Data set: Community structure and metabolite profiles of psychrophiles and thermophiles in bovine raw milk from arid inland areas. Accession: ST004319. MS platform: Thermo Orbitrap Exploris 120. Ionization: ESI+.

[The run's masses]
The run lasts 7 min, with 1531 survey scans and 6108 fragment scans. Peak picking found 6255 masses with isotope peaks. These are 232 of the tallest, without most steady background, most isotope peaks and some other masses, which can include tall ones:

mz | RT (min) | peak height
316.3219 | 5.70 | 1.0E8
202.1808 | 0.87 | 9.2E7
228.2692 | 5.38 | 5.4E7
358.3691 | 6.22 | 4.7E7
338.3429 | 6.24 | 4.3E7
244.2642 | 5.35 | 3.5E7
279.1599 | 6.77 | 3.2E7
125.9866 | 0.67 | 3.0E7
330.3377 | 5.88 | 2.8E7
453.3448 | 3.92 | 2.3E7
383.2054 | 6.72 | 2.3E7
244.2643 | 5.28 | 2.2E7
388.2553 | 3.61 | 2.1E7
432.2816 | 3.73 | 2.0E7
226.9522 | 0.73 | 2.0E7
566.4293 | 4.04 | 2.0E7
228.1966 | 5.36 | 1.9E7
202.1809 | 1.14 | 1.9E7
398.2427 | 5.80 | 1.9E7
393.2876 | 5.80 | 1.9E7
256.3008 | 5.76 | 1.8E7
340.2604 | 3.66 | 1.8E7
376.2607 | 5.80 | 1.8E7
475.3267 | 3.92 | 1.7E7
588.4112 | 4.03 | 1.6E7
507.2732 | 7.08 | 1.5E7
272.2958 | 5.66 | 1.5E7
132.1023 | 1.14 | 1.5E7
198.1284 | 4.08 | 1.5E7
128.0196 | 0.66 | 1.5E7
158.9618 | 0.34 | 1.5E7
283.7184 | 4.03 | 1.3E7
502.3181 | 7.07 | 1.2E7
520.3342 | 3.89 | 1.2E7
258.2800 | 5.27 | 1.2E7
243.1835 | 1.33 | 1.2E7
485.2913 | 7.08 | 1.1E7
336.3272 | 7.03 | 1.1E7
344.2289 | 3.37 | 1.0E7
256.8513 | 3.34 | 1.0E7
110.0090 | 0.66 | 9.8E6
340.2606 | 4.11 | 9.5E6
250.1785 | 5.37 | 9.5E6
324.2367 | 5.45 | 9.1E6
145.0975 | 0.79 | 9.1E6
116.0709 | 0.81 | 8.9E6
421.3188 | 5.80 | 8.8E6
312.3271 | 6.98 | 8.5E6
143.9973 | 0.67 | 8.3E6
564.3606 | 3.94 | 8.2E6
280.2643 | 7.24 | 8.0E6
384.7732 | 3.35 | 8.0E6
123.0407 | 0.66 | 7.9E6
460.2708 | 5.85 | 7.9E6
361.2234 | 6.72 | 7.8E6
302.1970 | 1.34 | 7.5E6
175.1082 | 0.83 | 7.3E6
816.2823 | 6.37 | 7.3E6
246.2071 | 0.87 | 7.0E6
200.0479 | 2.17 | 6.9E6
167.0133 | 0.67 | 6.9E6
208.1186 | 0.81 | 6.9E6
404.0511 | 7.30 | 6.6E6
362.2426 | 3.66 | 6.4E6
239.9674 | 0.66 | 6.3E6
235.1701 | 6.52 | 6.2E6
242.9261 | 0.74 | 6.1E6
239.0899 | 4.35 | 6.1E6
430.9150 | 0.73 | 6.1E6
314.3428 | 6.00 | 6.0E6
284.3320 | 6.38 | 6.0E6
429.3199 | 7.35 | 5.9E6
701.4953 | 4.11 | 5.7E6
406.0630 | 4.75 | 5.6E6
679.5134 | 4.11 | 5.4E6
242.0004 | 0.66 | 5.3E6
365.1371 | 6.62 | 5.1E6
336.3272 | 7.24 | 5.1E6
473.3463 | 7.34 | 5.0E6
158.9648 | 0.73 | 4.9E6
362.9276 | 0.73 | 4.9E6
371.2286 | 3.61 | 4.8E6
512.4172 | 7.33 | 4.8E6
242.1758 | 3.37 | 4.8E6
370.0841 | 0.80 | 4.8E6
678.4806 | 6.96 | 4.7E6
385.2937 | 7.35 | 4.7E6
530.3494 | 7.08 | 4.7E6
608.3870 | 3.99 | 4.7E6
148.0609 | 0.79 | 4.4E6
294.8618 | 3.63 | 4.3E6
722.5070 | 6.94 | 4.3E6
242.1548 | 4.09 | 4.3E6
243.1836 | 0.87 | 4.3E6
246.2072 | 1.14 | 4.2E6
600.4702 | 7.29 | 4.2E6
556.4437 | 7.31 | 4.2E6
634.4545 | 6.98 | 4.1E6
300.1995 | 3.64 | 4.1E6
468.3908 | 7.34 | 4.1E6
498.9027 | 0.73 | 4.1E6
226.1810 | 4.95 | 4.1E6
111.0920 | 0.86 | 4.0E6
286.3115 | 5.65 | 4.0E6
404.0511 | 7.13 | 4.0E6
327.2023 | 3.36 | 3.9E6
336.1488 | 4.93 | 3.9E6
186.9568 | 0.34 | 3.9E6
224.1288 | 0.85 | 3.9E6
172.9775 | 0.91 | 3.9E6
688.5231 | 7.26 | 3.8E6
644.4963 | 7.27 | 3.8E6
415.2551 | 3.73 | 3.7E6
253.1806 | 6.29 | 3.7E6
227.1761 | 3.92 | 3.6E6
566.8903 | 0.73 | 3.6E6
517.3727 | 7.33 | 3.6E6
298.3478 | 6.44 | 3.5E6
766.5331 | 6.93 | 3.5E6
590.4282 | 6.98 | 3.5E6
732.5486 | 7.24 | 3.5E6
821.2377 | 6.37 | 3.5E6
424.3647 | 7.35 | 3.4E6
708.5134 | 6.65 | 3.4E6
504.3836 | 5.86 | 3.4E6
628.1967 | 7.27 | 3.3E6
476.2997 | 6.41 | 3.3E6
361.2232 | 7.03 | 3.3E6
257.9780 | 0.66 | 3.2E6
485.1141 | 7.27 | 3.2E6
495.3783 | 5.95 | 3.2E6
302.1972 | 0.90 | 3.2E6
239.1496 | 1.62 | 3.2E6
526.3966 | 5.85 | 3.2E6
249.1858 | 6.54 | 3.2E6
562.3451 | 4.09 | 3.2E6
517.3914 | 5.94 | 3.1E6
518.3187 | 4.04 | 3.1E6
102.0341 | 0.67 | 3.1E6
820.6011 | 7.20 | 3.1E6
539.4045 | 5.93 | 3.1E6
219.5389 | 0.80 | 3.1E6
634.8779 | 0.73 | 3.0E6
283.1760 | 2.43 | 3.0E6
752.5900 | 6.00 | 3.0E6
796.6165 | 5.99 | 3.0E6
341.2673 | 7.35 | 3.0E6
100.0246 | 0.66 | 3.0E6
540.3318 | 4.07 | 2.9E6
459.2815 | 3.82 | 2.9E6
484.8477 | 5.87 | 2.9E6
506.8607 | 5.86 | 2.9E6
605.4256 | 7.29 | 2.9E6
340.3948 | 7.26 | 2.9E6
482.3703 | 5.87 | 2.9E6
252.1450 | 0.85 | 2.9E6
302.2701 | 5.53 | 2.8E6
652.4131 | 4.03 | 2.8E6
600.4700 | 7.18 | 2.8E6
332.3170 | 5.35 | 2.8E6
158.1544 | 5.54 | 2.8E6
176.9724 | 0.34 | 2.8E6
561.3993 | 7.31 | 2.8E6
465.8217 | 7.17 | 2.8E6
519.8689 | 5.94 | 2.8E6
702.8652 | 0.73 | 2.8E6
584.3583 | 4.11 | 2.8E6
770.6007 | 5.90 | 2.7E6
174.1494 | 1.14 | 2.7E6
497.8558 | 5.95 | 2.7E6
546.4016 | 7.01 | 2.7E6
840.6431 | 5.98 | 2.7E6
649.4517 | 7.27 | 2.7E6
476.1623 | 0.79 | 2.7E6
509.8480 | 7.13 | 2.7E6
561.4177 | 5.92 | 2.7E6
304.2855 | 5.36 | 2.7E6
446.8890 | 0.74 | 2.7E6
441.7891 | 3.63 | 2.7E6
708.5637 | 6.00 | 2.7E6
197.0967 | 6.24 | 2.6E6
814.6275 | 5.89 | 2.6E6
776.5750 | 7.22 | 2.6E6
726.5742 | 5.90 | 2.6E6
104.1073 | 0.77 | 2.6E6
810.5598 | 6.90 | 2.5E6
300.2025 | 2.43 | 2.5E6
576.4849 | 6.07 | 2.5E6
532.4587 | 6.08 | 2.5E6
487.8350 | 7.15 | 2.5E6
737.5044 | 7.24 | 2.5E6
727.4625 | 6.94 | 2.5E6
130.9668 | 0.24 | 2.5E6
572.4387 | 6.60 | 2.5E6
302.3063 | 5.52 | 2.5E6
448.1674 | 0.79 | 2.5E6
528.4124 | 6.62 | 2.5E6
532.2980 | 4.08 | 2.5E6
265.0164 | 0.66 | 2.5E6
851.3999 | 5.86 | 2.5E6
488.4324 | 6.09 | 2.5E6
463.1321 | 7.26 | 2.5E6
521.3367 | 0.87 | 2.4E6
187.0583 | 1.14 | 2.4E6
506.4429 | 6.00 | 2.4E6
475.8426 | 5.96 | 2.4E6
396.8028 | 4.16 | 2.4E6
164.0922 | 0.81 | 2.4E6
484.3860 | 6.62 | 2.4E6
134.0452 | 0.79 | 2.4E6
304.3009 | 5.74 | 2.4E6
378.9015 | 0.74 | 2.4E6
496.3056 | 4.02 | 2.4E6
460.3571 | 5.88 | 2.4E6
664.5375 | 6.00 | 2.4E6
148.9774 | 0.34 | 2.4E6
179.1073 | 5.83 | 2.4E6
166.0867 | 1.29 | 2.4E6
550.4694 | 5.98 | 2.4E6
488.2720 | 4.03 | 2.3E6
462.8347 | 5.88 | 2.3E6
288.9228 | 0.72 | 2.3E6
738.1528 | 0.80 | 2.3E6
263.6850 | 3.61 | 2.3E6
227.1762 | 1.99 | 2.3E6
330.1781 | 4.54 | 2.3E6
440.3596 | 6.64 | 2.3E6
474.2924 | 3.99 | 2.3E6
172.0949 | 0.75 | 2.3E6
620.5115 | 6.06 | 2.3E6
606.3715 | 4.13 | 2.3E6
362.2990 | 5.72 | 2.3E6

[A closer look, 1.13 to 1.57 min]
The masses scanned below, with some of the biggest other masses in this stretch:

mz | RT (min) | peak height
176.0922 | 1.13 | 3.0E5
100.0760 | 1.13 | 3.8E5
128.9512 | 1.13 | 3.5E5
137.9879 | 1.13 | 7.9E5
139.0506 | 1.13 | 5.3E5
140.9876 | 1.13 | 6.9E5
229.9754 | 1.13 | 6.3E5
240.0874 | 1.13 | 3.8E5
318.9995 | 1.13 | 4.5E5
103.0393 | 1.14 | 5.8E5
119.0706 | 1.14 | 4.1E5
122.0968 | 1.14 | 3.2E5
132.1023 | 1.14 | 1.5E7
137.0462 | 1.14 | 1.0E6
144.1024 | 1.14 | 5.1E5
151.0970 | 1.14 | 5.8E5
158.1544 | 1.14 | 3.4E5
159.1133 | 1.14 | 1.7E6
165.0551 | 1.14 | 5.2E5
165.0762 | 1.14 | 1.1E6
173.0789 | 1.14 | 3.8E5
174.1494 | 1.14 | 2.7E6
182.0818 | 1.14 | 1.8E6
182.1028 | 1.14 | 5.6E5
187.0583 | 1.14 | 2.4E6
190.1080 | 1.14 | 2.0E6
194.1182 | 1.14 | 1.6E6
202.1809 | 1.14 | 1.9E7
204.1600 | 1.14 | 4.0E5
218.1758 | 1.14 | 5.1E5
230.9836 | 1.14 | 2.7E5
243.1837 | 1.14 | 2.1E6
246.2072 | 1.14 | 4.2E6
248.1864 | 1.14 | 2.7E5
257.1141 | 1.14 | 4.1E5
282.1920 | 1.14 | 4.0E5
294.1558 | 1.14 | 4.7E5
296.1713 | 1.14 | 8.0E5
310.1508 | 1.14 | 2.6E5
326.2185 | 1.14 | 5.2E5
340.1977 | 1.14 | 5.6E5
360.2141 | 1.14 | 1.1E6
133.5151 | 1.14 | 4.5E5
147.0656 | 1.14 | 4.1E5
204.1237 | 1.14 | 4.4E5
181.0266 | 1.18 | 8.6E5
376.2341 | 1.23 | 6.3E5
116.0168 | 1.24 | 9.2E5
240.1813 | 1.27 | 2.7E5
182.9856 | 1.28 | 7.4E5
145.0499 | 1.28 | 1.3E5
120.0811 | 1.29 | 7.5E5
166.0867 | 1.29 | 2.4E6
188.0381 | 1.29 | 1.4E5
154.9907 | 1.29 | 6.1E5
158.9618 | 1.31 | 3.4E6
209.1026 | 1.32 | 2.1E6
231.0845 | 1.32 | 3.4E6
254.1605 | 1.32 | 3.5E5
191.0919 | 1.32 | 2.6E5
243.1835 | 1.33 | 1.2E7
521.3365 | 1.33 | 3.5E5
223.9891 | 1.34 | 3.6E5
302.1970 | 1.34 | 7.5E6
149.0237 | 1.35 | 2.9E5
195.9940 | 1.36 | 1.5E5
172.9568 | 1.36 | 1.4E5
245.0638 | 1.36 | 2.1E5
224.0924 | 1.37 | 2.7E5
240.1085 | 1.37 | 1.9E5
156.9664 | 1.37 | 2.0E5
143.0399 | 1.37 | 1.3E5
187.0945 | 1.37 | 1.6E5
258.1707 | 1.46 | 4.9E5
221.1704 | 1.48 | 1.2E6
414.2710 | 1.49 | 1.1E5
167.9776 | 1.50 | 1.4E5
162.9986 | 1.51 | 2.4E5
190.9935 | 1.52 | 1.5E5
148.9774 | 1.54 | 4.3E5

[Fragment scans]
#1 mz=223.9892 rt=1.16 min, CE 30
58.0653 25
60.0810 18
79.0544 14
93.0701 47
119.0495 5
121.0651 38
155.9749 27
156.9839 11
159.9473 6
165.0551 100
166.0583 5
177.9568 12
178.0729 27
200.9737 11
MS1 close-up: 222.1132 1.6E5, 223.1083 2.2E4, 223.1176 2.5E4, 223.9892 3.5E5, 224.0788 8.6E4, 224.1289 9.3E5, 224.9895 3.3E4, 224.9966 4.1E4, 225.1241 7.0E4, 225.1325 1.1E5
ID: Reads as inorganic or metal-containing ion. This scan alone may not settle the call. Estimated probability 0.78. The spectrum may be mixed.

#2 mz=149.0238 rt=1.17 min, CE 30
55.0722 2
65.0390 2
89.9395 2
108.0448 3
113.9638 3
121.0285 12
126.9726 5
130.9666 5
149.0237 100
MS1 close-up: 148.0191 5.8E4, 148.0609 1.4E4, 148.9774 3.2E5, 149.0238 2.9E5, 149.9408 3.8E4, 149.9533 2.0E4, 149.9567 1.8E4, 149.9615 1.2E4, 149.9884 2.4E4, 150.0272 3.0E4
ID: Composition C8H5O3+; not identified further. Possibly formed in the source. The spectrum may be mixed.

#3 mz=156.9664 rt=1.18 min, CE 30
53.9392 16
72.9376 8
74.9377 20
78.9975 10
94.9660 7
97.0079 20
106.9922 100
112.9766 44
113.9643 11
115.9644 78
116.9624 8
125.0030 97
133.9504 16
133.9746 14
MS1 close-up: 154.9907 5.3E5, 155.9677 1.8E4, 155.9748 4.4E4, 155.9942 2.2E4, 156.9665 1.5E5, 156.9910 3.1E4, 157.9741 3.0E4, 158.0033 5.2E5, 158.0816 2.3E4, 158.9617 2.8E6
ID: Reads as inorganic or metal-containing ion. Estimated probability 0.80.

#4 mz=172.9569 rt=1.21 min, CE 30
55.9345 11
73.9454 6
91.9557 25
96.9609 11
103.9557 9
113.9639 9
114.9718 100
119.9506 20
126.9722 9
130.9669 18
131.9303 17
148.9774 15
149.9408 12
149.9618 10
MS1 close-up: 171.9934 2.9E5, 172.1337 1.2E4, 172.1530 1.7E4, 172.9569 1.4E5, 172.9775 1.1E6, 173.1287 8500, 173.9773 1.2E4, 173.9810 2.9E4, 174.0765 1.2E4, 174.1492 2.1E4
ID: Reads as inorganic or metal-containing ion. Estimated probability 0.80. The spectrum may be mixed.

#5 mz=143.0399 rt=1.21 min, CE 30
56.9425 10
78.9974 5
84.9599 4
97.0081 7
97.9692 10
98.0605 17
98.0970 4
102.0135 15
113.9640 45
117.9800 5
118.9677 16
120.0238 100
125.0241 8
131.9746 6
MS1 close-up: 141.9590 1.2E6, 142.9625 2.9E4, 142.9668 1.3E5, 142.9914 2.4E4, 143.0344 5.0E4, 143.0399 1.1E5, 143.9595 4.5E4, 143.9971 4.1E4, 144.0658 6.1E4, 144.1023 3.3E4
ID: Small ions: 98.0605 C5H8NO+. The spectrum may be mixed.

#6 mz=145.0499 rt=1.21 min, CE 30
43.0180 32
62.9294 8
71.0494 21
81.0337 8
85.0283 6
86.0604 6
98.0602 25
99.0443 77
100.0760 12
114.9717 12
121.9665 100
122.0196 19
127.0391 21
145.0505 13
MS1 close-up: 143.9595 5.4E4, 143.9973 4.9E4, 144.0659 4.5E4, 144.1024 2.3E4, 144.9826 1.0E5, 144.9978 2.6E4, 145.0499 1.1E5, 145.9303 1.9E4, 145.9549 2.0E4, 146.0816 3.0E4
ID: Composition C6H9O4+; not identified further. The spectrum may be mixed.

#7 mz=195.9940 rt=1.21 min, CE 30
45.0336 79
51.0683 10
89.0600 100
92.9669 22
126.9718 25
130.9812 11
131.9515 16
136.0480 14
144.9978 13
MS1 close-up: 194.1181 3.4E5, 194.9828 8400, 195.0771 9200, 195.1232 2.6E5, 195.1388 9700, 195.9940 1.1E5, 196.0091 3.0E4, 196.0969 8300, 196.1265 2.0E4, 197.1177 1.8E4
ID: Reads as inorganic or metal-containing ion. This scan alone may not settle the call. Estimated probability 0.78.

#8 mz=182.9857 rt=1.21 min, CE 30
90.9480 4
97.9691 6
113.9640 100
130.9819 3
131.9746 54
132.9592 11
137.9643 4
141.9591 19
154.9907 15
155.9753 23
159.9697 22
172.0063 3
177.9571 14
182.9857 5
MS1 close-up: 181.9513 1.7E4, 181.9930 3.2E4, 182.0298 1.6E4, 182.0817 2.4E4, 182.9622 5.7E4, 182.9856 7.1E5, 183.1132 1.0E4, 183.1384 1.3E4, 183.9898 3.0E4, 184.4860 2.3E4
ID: Reads as inorganic or metal-containing ion. Estimated probability 0.80.

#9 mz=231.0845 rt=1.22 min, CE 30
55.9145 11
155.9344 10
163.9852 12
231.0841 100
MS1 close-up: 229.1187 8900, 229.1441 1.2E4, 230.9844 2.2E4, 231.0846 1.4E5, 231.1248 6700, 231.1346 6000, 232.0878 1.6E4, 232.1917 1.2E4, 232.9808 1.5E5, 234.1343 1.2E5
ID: Tentative composition C8H16NaO6+. Another ion of the same compound would help confirm this.

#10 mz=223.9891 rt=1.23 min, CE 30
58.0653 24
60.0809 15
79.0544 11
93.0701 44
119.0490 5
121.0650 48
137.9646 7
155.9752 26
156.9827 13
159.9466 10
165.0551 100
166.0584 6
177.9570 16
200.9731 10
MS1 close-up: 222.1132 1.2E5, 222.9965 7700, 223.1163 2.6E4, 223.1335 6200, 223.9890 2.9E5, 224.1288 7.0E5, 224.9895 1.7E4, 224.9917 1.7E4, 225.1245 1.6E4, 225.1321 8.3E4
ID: No confident match or formula. The spectrum may be mixed.

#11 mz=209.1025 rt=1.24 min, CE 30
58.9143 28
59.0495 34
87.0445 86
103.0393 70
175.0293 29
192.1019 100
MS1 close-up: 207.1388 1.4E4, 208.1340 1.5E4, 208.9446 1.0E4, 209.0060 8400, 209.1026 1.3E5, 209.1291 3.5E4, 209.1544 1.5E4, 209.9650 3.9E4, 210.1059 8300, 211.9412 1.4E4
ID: Tentative composition C8H17O6+. Estimated probability 0.73.
Peak formulas, by exact mass:
  103.0393 C4H7O3+
  87.0445 C4H7O2+
  59.0495 C3H7O+

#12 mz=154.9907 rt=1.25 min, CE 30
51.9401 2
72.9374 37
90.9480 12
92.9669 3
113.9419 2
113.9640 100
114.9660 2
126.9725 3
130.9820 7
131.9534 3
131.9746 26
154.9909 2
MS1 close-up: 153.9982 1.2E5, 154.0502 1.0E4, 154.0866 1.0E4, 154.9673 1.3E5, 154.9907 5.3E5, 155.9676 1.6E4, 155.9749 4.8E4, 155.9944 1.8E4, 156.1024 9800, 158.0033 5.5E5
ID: Reads as inorganic or metal-containing ion. Estimated probability 0.80.

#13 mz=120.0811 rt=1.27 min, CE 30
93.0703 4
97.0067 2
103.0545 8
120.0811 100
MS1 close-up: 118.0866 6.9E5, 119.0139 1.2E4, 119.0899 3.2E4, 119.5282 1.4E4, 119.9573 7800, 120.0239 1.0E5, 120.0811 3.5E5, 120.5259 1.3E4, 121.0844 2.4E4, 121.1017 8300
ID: Composition C8H10N+; not identified further. Possibly formed in the source. Estimated probability 0.99.
Peak formulas, by exact mass:
  120.0811 precursor
  103.0545 C8H7+ loss of NH3
  93.0703 C7H9+ loss of HCN

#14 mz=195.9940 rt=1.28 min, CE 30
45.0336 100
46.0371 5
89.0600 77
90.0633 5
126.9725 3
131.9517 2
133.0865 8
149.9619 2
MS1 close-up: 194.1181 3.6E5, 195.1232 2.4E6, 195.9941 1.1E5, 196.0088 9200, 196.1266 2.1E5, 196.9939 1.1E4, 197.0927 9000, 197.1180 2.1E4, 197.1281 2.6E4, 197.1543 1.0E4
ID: Reads as inorganic or metal-containing ion. This scan alone may not settle the call. Estimated probability 0.78. The spectrum may be mixed.

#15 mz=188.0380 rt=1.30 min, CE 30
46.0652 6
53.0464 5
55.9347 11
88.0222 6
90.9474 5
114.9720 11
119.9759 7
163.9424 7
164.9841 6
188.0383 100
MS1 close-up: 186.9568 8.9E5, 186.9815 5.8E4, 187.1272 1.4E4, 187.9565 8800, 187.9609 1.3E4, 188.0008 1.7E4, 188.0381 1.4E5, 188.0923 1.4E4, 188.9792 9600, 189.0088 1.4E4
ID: Reads as inorganic or metal-containing ion. Estimated probability 0.65.

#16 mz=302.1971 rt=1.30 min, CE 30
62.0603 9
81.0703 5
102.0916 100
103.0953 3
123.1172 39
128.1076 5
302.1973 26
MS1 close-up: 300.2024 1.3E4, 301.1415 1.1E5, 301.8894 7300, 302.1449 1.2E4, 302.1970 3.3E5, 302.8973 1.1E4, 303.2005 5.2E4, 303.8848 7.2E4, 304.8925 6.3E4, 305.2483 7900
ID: Composition C15H28NO5+; not identified further. Estimated probability 1.00.
Peak formulas, by exact mass:
  302.1973 precursor
  128.1076 C7H14NO+
  123.1172 C9H15+
  102.0916 C5H12NO+
  81.0703 C6H9+
  62.0603 C2H8NO+

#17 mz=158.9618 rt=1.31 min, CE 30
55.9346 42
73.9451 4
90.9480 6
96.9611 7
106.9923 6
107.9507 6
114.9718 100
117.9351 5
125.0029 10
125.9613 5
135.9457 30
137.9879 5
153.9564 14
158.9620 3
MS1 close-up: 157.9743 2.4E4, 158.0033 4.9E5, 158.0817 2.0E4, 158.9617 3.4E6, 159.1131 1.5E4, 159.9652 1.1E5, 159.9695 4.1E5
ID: Reads as salt cluster ion. Estimated probability 0.80.

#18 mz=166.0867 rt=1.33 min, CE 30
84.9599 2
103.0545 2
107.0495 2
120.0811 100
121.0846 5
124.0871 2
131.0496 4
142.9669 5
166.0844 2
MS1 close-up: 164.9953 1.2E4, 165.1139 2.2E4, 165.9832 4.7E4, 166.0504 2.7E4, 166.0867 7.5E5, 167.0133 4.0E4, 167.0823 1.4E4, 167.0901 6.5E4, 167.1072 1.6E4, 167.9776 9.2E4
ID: Composition C9H12NO2+; not identified further. Estimated probability 1.00. Class: Carboxylic acids and derivatives.
Peak formulas, by exact mass:
  120.0811 C8H10N+ loss of CH2O2

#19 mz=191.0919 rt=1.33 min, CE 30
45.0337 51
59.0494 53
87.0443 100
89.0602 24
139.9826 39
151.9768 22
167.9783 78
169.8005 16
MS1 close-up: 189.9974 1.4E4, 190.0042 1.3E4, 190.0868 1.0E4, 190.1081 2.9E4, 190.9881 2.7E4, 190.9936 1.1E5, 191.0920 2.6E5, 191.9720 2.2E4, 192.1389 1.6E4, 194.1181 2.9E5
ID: Tentative composition C8H15O5+. Estimated probability 0.73.
Possible structures for C8H14O5 [M+H]+ (probability):
  13% Diethylene glycol diacetate, CC(=O)OCCOCCOC(C)=O
  87% none of these
Peak formulas, by exact mass:
  89.0602 C4H9O2+
  87.0443 C4H7O2+
  59.0494 C3H7O+
  45.0337 C2H5O+

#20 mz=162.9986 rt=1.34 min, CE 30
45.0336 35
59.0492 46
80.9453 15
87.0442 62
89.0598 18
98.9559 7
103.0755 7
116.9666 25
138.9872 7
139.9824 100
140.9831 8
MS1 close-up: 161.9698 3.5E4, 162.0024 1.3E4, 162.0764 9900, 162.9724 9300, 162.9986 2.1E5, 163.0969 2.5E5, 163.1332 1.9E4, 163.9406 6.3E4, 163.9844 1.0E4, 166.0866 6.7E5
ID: Reads as inorganic or metal-containing ion. This scan alone may not settle the call. Estimated probability 0.78. The spectrum may be mixed.

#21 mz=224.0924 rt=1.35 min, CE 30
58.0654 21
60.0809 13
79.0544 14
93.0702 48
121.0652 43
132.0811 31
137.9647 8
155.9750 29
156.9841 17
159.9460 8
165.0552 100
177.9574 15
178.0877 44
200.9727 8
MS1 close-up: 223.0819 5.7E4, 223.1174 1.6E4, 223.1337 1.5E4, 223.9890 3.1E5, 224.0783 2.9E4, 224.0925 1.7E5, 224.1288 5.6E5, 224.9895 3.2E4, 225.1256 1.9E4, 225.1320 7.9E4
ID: C11H14NO4+; most likely C11H13NO4 as [M+H]+. No structure assigned. Estimated probability 0.93. Class: Carboxylic acids and derivatives.
Peak formulas, by exact mass:
  178.0877 C10H12NO2+ loss of CH2O2
  165.0552 C9H9O3+ loss of C2H5NO
  132.0811 C9H10N+ loss of C2H4O4
  121.0652 C8H9O+
  93.0702 C7H9+
  79.0544 C6H7+
  60.0809 C3H10N+
  58.0654 C3H8N+

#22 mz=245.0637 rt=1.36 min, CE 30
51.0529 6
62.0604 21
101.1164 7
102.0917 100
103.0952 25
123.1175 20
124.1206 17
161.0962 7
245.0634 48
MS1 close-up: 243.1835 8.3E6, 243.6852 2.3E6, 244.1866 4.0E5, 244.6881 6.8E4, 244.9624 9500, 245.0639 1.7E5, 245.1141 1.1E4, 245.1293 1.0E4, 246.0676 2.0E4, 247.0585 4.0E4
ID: Composition C8H14NaO7+; not identified further. Another ion of the same compound would help confirm this. Some main peaks are unassigned, so the spectrum may be mixed.

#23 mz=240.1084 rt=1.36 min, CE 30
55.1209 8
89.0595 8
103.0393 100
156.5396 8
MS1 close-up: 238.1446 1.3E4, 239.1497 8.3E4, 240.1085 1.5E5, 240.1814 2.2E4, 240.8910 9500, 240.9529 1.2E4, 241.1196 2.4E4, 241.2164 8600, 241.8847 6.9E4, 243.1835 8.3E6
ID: C8H18NO7+; most likely C8H14O7 as [M+NH4]+. No structure assigned. Estimated probability 0.98. Class: Carboxylic acids and derivatives.
Possible structures for C8H14O7 [M+NH4]+ (probability):
  21% acetyloxymethoxymethoxymethoxymethyl acetate, CC(=O)OCOCOCOCOC(C)=O
  4% CC(=O)OOCCOCCOOC(C)=O (in silico)
  75% none of these
Peak formulas, by exact mass:
  103.0393 C4H7O3+
  89.0595 C4H9O2+

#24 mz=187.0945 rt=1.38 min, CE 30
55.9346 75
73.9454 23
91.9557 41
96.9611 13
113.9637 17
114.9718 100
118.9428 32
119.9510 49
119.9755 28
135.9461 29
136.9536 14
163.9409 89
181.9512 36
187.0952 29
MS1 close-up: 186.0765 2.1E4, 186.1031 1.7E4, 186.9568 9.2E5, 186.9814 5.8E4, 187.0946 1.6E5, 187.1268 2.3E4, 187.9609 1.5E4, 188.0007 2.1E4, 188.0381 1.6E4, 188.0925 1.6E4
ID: Reads as inorganic or metal-containing ion. Estimated probability 0.80. The spectrum may be mixed.

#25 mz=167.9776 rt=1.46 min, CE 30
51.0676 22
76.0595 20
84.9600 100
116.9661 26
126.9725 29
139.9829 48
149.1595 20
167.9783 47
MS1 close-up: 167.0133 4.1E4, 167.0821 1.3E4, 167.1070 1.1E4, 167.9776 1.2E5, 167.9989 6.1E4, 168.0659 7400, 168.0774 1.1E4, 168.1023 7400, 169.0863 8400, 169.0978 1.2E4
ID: Reads as inorganic or metal-containing ion. Estimated probability 0.80.

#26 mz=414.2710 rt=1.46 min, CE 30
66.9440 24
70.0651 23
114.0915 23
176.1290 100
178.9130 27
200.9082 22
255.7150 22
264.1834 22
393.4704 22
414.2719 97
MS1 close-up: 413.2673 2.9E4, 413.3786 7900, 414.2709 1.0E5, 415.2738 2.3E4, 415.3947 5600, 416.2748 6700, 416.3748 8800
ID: Small ions: 114.0915 C6H12NO+, 70.0651 C4H8N+.

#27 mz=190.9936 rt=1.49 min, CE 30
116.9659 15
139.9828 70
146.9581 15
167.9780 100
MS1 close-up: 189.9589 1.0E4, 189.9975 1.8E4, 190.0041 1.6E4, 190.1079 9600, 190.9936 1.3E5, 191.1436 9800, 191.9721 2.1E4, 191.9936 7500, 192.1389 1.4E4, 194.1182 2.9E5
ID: Reads as inorganic or metal-containing ion. This scan alone may not settle the call. Estimated probability 0.78.

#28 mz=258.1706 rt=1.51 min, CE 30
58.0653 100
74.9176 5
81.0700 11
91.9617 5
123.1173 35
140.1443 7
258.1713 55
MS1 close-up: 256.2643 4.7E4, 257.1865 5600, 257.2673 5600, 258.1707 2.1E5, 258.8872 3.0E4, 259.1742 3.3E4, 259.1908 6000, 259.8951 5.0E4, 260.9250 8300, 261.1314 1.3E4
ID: C13H24NO4+; most likely C13H23NO4 as [M+H]+. No structure assigned. Estimated probability 0.99.
Possible structures for C13H23NO4 [M+H]+ (probability):
  39% 4-oxo-4-(2,2,6,6-tetramethylpiperidin-4-yl)oxybutanoic acid, CC1(C)CC(OC(=O)CCC(=O)O)CC(C)(C)N1
  7% COC(=O)CC(=O)OC1CC(C)(C)NC(C)(C)C1
  54% none of these
Peak formulas, by exact mass:
  258.1713 precursor
  140.1443 C9H18N+
  123.1173 C9H15+
  81.0700 C6H9+
  58.0653 C3H8N+

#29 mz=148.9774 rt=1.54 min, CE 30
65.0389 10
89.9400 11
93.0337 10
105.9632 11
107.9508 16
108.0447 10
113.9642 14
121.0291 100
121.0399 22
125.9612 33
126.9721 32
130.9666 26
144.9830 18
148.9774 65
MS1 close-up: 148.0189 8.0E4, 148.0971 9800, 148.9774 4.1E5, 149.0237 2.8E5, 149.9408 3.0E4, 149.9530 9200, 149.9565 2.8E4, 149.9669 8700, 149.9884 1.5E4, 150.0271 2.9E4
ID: Reads as iron adduct ion (FeC3H6N2Na+). This scan alone may not settle the call. Estimated probability 0.94.

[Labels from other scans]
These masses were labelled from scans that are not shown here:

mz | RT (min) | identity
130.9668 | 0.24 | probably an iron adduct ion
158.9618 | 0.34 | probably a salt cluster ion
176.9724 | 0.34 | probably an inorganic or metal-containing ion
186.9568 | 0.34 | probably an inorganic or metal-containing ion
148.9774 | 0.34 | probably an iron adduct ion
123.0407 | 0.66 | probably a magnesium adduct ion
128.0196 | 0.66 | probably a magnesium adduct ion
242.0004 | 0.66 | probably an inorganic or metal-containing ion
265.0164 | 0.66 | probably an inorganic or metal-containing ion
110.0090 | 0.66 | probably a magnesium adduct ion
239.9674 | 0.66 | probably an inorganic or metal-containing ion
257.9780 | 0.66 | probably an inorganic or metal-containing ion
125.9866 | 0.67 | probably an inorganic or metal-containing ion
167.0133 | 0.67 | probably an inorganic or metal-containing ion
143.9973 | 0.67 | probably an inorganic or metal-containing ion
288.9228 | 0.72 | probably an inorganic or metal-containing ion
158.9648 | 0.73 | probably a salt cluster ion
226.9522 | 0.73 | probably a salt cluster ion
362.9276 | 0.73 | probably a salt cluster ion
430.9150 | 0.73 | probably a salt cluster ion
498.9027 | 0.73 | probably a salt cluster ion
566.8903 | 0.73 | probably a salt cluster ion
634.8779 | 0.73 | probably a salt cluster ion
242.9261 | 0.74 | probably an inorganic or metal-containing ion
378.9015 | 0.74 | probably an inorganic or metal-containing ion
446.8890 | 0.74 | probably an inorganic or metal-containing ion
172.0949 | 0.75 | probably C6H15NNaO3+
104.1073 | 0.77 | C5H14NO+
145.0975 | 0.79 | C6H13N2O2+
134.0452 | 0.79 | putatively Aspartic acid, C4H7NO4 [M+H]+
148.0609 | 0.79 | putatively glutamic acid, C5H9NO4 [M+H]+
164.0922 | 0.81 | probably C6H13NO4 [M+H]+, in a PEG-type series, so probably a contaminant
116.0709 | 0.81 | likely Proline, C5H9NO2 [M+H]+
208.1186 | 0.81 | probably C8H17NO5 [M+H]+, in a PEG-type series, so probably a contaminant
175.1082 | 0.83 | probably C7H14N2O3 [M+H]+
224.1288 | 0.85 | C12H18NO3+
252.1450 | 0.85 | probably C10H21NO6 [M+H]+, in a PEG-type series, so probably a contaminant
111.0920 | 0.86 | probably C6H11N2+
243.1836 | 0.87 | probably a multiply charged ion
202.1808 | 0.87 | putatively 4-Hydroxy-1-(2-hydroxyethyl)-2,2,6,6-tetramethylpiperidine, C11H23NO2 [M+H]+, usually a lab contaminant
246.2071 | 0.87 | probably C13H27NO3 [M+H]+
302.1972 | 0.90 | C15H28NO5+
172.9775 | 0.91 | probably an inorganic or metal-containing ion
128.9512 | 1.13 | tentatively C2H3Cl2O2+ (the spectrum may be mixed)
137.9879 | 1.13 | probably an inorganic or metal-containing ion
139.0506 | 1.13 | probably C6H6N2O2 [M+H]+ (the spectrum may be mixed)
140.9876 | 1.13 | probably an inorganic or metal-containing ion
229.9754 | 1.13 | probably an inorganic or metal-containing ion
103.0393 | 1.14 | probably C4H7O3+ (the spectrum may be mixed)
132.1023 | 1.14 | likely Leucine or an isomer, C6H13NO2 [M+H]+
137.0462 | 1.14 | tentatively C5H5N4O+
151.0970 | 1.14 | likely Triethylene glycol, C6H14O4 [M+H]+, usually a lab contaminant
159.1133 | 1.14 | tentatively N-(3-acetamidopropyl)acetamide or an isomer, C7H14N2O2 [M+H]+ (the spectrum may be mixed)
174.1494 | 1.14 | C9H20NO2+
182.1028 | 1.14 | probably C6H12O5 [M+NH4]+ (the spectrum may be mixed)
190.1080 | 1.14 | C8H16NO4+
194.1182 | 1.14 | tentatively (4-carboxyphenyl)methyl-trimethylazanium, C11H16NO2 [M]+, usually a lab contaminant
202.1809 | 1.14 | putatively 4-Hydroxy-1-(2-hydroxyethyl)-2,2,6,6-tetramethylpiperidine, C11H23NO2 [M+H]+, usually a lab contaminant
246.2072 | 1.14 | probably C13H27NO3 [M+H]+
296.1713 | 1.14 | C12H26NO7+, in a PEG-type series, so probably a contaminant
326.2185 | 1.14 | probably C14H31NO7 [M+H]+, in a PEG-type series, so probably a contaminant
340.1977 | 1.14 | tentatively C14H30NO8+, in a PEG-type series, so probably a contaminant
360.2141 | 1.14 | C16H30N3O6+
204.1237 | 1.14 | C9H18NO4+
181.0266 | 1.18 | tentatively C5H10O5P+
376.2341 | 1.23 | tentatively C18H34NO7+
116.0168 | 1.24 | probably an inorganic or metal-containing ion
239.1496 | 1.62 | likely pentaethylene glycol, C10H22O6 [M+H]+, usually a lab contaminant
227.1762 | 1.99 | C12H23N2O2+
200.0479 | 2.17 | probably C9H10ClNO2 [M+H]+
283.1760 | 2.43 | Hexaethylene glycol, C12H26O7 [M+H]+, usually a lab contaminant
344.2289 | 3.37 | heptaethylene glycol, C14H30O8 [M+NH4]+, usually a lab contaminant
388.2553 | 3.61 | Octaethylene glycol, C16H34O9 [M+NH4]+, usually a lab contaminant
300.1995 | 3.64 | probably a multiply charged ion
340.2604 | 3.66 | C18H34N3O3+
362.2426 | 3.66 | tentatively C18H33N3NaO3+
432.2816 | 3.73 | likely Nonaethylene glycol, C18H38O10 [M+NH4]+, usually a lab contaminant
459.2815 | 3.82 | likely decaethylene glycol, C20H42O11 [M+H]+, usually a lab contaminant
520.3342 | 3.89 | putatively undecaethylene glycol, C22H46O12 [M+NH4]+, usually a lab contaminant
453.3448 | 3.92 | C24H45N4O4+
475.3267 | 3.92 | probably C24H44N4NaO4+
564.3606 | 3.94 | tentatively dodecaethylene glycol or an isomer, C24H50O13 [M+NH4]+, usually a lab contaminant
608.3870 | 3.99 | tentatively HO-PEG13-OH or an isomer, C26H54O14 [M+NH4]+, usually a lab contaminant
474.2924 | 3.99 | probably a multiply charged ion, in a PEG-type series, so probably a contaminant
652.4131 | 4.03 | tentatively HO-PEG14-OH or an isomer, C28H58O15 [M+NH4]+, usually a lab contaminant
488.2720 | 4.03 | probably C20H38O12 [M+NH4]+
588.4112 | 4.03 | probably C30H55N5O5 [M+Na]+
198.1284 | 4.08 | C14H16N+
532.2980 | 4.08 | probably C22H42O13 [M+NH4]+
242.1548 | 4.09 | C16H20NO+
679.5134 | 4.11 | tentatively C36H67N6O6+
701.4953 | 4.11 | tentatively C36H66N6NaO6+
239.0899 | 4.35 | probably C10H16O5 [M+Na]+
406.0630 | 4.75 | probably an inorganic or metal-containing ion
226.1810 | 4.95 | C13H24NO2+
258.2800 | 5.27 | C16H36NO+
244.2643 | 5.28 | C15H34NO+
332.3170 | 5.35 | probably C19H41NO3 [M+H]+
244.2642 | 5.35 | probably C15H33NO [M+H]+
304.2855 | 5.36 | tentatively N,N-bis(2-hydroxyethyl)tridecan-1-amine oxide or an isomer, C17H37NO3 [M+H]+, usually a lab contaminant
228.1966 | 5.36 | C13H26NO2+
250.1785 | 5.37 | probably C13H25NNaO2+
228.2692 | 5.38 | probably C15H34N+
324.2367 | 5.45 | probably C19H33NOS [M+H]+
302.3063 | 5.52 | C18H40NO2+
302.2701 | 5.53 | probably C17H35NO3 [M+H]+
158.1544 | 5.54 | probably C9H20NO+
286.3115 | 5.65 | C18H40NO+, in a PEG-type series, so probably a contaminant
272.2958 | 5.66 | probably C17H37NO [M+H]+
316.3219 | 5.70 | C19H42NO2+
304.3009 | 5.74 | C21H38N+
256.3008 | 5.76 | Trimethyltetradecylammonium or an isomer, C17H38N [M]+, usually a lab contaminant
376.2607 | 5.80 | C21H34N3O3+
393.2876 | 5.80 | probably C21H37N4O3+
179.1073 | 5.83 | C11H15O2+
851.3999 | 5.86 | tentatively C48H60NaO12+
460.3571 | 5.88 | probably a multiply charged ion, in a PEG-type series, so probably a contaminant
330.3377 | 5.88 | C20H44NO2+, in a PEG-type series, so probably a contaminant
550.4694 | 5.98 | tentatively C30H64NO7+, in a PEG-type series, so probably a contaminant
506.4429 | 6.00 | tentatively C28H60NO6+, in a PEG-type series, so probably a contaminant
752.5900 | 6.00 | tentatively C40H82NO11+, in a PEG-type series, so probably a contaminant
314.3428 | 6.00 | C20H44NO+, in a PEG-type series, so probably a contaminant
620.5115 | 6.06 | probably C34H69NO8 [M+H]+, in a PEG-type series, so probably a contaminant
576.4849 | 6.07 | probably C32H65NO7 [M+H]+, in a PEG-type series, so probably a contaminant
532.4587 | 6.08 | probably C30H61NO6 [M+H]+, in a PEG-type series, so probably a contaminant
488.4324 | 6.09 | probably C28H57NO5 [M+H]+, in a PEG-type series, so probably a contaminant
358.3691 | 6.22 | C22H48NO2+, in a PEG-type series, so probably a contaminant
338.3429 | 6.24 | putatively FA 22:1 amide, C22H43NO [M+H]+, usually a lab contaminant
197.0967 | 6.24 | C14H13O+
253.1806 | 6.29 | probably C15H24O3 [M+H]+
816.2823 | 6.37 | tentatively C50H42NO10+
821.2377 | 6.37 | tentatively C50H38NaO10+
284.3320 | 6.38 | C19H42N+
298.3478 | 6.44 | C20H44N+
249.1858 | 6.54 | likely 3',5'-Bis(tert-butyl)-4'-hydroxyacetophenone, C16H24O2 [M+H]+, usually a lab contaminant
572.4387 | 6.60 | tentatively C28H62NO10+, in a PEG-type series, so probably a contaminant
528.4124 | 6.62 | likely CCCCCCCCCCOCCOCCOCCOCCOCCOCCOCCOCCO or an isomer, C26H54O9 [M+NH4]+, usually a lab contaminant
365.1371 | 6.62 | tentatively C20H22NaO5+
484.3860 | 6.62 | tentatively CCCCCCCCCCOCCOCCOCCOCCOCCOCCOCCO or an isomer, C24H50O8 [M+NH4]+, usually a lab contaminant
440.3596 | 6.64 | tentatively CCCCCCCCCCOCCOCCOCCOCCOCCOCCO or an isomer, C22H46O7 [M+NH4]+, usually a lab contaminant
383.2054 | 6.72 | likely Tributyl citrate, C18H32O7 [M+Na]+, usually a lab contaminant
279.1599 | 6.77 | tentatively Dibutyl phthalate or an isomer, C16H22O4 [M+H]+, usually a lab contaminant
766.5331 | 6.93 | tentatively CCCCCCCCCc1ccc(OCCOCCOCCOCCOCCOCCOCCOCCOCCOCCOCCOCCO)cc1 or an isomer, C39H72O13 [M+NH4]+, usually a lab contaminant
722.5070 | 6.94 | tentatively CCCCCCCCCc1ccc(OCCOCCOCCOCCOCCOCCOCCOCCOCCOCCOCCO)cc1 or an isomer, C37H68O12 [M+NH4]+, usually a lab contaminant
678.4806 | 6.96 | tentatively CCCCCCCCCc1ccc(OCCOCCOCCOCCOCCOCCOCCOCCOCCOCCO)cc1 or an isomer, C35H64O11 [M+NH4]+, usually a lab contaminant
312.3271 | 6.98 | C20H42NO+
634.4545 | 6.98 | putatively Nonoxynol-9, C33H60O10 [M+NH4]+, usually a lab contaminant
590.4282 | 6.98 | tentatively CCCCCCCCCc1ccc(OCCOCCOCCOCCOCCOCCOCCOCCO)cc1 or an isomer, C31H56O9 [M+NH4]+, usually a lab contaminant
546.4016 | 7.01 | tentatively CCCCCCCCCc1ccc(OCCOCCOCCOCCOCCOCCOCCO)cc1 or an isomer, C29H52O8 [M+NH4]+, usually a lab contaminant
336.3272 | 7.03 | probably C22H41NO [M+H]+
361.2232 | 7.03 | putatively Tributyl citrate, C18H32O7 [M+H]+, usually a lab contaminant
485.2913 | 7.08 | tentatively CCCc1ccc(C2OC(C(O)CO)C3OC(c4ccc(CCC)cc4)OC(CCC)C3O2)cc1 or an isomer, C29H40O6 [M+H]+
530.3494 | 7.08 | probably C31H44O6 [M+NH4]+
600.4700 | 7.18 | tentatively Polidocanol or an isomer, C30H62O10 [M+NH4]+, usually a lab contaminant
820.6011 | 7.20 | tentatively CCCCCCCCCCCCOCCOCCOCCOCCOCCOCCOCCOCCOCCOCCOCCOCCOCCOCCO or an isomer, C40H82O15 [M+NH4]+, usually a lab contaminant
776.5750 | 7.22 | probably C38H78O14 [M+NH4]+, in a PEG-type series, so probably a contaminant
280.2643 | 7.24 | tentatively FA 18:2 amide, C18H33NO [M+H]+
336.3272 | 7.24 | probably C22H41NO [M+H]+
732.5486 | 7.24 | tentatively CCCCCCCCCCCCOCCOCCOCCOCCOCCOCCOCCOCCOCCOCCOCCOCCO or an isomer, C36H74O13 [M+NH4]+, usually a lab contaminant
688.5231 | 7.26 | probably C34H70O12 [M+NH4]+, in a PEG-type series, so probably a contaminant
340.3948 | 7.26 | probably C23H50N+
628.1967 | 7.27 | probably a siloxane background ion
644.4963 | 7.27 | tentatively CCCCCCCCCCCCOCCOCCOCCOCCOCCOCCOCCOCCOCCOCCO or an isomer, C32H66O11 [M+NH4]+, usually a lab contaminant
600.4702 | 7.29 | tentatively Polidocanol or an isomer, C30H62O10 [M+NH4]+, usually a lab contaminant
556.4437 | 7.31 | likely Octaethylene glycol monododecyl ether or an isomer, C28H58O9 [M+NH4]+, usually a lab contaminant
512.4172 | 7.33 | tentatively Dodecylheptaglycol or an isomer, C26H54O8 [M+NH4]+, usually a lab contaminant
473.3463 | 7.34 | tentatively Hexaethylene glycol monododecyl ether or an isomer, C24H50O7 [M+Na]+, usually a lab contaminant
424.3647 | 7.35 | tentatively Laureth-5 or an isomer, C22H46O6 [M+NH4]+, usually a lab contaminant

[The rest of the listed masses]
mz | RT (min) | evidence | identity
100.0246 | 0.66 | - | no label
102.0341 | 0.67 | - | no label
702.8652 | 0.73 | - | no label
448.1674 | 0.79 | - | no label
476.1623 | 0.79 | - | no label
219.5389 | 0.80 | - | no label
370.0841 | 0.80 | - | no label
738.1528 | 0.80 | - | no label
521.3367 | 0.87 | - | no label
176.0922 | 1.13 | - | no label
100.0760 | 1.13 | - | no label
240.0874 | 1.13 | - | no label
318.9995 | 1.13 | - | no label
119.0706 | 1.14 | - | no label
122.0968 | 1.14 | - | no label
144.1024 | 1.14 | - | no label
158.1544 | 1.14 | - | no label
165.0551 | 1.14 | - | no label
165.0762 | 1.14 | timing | probably [M+H]+ of the molecule that gives 182.1028 (C6H12O5)
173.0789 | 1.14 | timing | probably [M+Na]+ of the molecule that gives 151.0970 (likely Triethylene glycol), usually a lab contaminant
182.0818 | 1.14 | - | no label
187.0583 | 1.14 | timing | probably [M+Na]+ of the molecule that gives 182.1028 (C6H12O5)
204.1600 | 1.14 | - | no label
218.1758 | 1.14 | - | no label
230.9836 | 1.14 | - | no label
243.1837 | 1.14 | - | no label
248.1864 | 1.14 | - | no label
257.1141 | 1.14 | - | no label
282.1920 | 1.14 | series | probably a PEG-type polymer or detergent, in a series 44.026 Da apart in neutral mass
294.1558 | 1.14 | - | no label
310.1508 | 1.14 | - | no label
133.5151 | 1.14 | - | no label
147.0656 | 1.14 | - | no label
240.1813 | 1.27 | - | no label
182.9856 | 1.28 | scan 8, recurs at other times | probably an inorganic or metal-containing ion (perhaps background, or a peak's tail)
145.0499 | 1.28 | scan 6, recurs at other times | probably C6H9O4+ (the spectrum may be mixed) (perhaps background, or a peak's tail)
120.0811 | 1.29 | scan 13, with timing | C8H10N+, probably an in-source fragment of the molecule that gives 166.0867 (C9H12NO2+)
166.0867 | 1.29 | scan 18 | C9H12NO2+
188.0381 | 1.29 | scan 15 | probably an inorganic or metal-containing ion
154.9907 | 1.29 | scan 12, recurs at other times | probably an inorganic or metal-containing ion (perhaps background, or a peak's tail)
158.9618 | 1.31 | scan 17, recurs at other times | probably a salt cluster ion (perhaps background, or a peak's tail)
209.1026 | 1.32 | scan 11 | tentatively C8H17O6+
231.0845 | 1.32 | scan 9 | tentatively C8H16NaO6+
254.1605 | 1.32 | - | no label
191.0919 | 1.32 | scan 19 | tentatively C8H15O5+
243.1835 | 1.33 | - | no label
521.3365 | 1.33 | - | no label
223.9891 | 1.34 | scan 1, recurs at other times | probably an inorganic or metal-containing ion (perhaps background, or a peak's tail)
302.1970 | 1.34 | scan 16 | C15H28NO5+
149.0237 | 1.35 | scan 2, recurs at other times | probably C8H5O3+ (the spectrum may be mixed) (perhaps background, or a peak's tail)
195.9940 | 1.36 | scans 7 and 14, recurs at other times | probably an inorganic or metal-containing ion (perhaps background, or a peak's tail)
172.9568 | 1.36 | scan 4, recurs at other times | probably an inorganic or metal-containing ion (perhaps background, or a peak's tail)
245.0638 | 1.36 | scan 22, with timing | probably [M+Na]+ of the molecule that gives 240.1085 (C8H14O7)
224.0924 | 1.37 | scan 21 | probably C11H13NO4 [M+H]+
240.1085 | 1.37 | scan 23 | probably C8H14O7 [M+NH4]+
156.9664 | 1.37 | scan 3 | probably an inorganic or metal-containing ion
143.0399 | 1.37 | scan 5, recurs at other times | no label (perhaps background, or a peak's tail)
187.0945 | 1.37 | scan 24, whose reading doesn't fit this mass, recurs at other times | no label (perhaps background, or a peak's tail)
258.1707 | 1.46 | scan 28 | probably C13H23NO4 [M+H]+
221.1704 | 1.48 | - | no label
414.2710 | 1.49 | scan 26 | no label
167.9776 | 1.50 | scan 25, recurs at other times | probably an inorganic or metal-containing ion (perhaps background, or a peak's tail)
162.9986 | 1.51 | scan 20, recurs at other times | probably an inorganic or metal-containing ion (perhaps background, or a peak's tail)
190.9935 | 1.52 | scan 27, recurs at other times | probably an inorganic or metal-containing ion (perhaps background, or a peak's tail)
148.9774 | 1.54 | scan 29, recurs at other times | probably an iron adduct ion (perhaps background, or a peak's tail)
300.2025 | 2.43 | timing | probably [M+NH4]+ of the molecule that gives 283.1760 (Hexaethylene glycol), usually a lab contaminant
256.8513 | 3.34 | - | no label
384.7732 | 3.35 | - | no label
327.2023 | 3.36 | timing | probably [M+H]+ of the molecule that gives 344.2289 (heptaethylene glycol), usually a lab contaminant
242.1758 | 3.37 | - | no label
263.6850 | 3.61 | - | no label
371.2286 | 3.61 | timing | probably [M+H]+ of the molecule that gives 388.2553 (Octaethylene glycol), usually a lab contaminant
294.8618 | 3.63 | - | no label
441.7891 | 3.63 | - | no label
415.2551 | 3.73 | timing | probably [M+H]+ of the molecule that gives 432.2816 (likely Nonaethylene glycol), usually a lab contaminant
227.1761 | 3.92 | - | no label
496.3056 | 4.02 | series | probably a PEG-type polymer or detergent, in a series 44.026 Da apart in neutral mass
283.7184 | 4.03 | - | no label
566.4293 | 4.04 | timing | probably [M+H]+ of the molecule that gives 588.4112 (C30H55N5O5)
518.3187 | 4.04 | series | probably a PEG-type polymer or detergent, in a series 44.026 Da apart in neutral mass
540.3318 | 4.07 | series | probably a PEG-type polymer or detergent, in a series 44.026 Da apart in neutral mass
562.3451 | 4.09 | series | probably a PEG-type polymer or detergent, in a series 44.026 Da apart in neutral mass
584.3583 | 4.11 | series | probably a PEG-type polymer or detergent, in a series 44.026 Da apart in neutral mass
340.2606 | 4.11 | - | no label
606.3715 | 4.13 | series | probably a PEG-type polymer or detergent, in a series 44.026 Da apart in neutral mass
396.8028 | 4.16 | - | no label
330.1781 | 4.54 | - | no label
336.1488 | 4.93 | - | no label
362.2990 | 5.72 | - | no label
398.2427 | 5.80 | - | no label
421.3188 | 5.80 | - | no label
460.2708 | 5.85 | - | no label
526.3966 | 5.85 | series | probably a PEG-type polymer or detergent, in a series 44.026 Da apart in neutral mass
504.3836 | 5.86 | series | probably a PEG-type polymer or detergent, in a series 44.026 Da apart in neutral mass
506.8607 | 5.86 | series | probably a PEG-type polymer or detergent, in a series 44.026 Da apart in neutral mass
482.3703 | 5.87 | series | probably a PEG-type polymer or detergent, in a series 44.026 Da apart in neutral mass
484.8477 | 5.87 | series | probably a PEG-type polymer or detergent, in a series 44.026 Da apart in neutral mass
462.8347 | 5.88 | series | probably a PEG-type polymer or detergent, in a series 44.026 Da apart in neutral mass
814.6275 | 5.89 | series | probably a PEG-type polymer or detergent, in a series 44.026 Da apart in neutral mass
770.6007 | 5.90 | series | probably a PEG-type polymer or detergent, in a series 44.026 Da apart in neutral mass
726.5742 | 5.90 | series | probably a PEG-type polymer or detergent, in a series 44.026 Da apart in neutral mass
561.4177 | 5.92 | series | probably a PEG-type polymer or detergent, in a series 44.026 Da apart in neutral mass
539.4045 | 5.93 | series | probably a PEG-type polymer or detergent, in a series 44.026 Da apart in neutral mass
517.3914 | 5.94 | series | probably a PEG-type polymer or detergent, in a series 44.026 Da apart in neutral mass
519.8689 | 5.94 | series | probably a PEG-type polymer or detergent, in a series 44.026 Da apart in neutral mass
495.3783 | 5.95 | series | probably a PEG-type polymer or detergent, in a series 44.026 Da apart in neutral mass
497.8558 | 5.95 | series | probably a PEG-type polymer or detergent, in a series 44.026 Da apart in neutral mass
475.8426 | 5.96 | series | probably a PEG-type polymer or detergent, in a series 44.026 Da apart in neutral mass
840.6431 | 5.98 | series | probably a PEG-type polymer or detergent, in a series 44.026 Da apart in neutral mass
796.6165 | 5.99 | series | probably a PEG-type polymer or detergent, in a series 44.026 Da apart in neutral mass
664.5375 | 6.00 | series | probably a PEG-type polymer or detergent, in a series 44.026 Da apart in neutral mass
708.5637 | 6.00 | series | probably a PEG-type polymer or detergent, in a series 44.026 Da apart in neutral mass
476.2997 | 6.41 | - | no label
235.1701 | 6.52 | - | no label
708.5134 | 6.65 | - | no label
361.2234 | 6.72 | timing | probably [M+H]+ of the molecule that gives 383.2054 (likely Tributyl citrate), usually a lab contaminant
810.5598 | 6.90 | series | probably a PEG-type polymer or detergent, in a series 44.026 Da apart in neutral mass
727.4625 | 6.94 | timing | probably [M+Na]+ of the molecule that gives 722.5070 (C37H68O12), usually a lab contaminant
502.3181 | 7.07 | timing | probably [M+NH4]+ of the molecule that gives 485.2913 (C29H40O6)
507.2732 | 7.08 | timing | probably [M+Na]+ of the molecule that gives 485.2913 (C29H40O6)
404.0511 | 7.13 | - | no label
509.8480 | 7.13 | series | probably a PEG-type polymer or detergent, in a series 44.026 Da apart in neutral mass
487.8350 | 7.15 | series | probably a PEG-type polymer or detergent, in a series 44.026 Da apart in neutral mass
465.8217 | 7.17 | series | probably a PEG-type polymer or detergent, in a series 44.026 Da apart in neutral mass
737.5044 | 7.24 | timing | probably [M+Na]+ of the molecule that gives 732.5486 (C36H74O13), usually a lab contaminant
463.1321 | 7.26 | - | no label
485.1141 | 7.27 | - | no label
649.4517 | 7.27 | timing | probably [M+Na]+ of the molecule that gives 644.4963 (tentatively CCCCCCCCCCCCOCCOCCOCCOCCOCCOCCOCCOCCOCCOCCO or an isomer), usually a lab contaminant
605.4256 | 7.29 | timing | probably [M+Na]+ of the molecule that gives 600.4702 (tentatively Polidocanol or an isomer), usually a lab contaminant
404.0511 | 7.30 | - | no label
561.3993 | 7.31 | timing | probably [M+Na]+ of the molecule that gives 556.4437 (likely Octaethylene glycol monododecyl ether or an isomer), usually a lab contaminant
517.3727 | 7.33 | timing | probably [M+Na]+ of the molecule that gives 512.4172 (tentatively Dodecylheptaglycol or an isomer), usually a lab contaminant
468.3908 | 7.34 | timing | probably [M+NH4]+ of the molecule that gives 473.3463 (tentatively Hexaethylene glycol monododecyl ether or an isomer), usually a lab contaminant
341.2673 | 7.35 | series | probably a PEG-type polymer or detergent, in a series 44.026 Da apart in neutral mass
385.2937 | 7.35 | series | probably a PEG-type polymer or detergent, in a series 44.026 Da apart in neutral mass
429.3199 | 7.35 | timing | probably [M+Na]+ of the molecule that gives 424.3647 (tentatively Laureth-5 or an isomer), usually a lab contaminant

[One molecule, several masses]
- At 1.14 min, 2 masses probably come from one molecule, likely Triethylene glycol (C6H14O4), usually a lab contaminant: 151.0970 [M+H]+ and 173.0789 [M+Na]+.
- At 1.14 min, 3 masses probably come from one molecule, C6H12O5: 182.1028 [M+NH4]+, 165.0762 [M+H]+ and 187.0583 [M+Na]+.
- At 1.37 min, 2 masses probably come from one molecule, C8H14O7: 240.1085 [M+NH4]+ and 245.0638 [M+Na]+.
- At 2.43 min, 2 masses probably come from one molecule, Hexaethylene glycol (C12H26O7), usually a lab contaminant: 283.1760 [M+H]+ and 300.2025 [M+NH4]+.
- At 3.37 min, 2 masses probably come from one molecule, heptaethylene glycol (C14H30O8), usually a lab contaminant: 344.2289 [M+NH4]+ and 327.2023 [M+H]+.
- At 3.61 min, 2 masses probably come from one molecule, Octaethylene glycol (C16H34O9), usually a lab contaminant: 388.2553 [M+NH4]+ and 371.2286 [M+H]+.
- At 3.73 min, 2 masses probably come from one molecule, likely Nonaethylene glycol (C18H38O10), usually a lab contaminant: 432.2816 [M+NH4]+ and 415.2551 [M+H]+.
- At 4.03 min, 2 masses probably come from one molecule, C30H55N5O5: 588.4112 [M+Na]+ and 566.4293 [M+H]+.
- At 6.72 min, 2 masses probably come from one molecule, likely Tributyl citrate (C18H32O7), usually a lab contaminant: 383.2054 [M+Na]+ and 361.2234 [M+H]+.
- At 6.94 min, 2 masses probably come from one molecule, tentatively CCCCCCCCCc1ccc(OCCOCCOCCOCCOCCOCCOCCOCCOCCOCCOCCO)cc1 or an isomer (C37H68O12), usually a lab contaminant: 722.5070 [M+NH4]+ and 727.4625 [M+Na]+.
- At 7.08 min, 3 masses probably come from one molecule, tentatively CCCc1ccc(C2OC(C(O)CO)C3OC(c4ccc(CCC)cc4)OC(CCC)C3O2)cc1 or an isomer (C29H40O6): 485.2913 [M+H]+, 507.2732 [M+Na]+ and 502.3181 [M+NH4]+.
- At 7.24 min, 2 masses probably come from one molecule, tentatively CCCCCCCCCCCCOCCOCCOCCOCCOCCOCCOCCOCCOCCOCCOCCOCCO or an isomer (C36H74O13), usually a lab contaminant: 732.5486 [M+NH4]+ and 737.5044 [M+Na]+.
- At 7.27 min, 2 masses probably come from one molecule, tentatively CCCCCCCCCCCCOCCOCCOCCOCCOCCOCCOCCOCCOCCOCCO or an isomer (C32H66O11), usually a lab contaminant: 644.4963 [M+NH4]+ and 649.4517 [M+Na]+.
- At 7.29 min, 2 masses probably come from one molecule, tentatively Polidocanol or an isomer (C30H62O10), usually a lab contaminant: 600.4702 [M+NH4]+ and 605.4256 [M+Na]+.
- At 7.31 min, 2 masses probably come from one molecule, likely Octaethylene glycol monododecyl ether or an isomer (C28H58O9), usually a lab contaminant: 556.4437 [M+NH4]+ and 561.3993 [M+Na]+.
- At 7.33 min, 2 masses probably come from one molecule, tentatively Dodecylheptaglycol or an isomer (C26H54O8), usually a lab contaminant: 512.4172 [M+NH4]+ and 517.3727 [M+Na]+.
- At 7.34 min, 2 masses probably come from one molecule, tentatively Hexaethylene glycol monododecyl ether or an isomer (C24H50O7), usually a lab contaminant: 473.3463 [M+Na]+ and 468.3908 [M+NH4]+.
- At 7.35 min, 2 masses probably come from one molecule, tentatively Laureth-5 or an isomer (C22H46O6), usually a lab contaminant: 424.3647 [M+NH4]+ and 429.3199 [M+Na]+.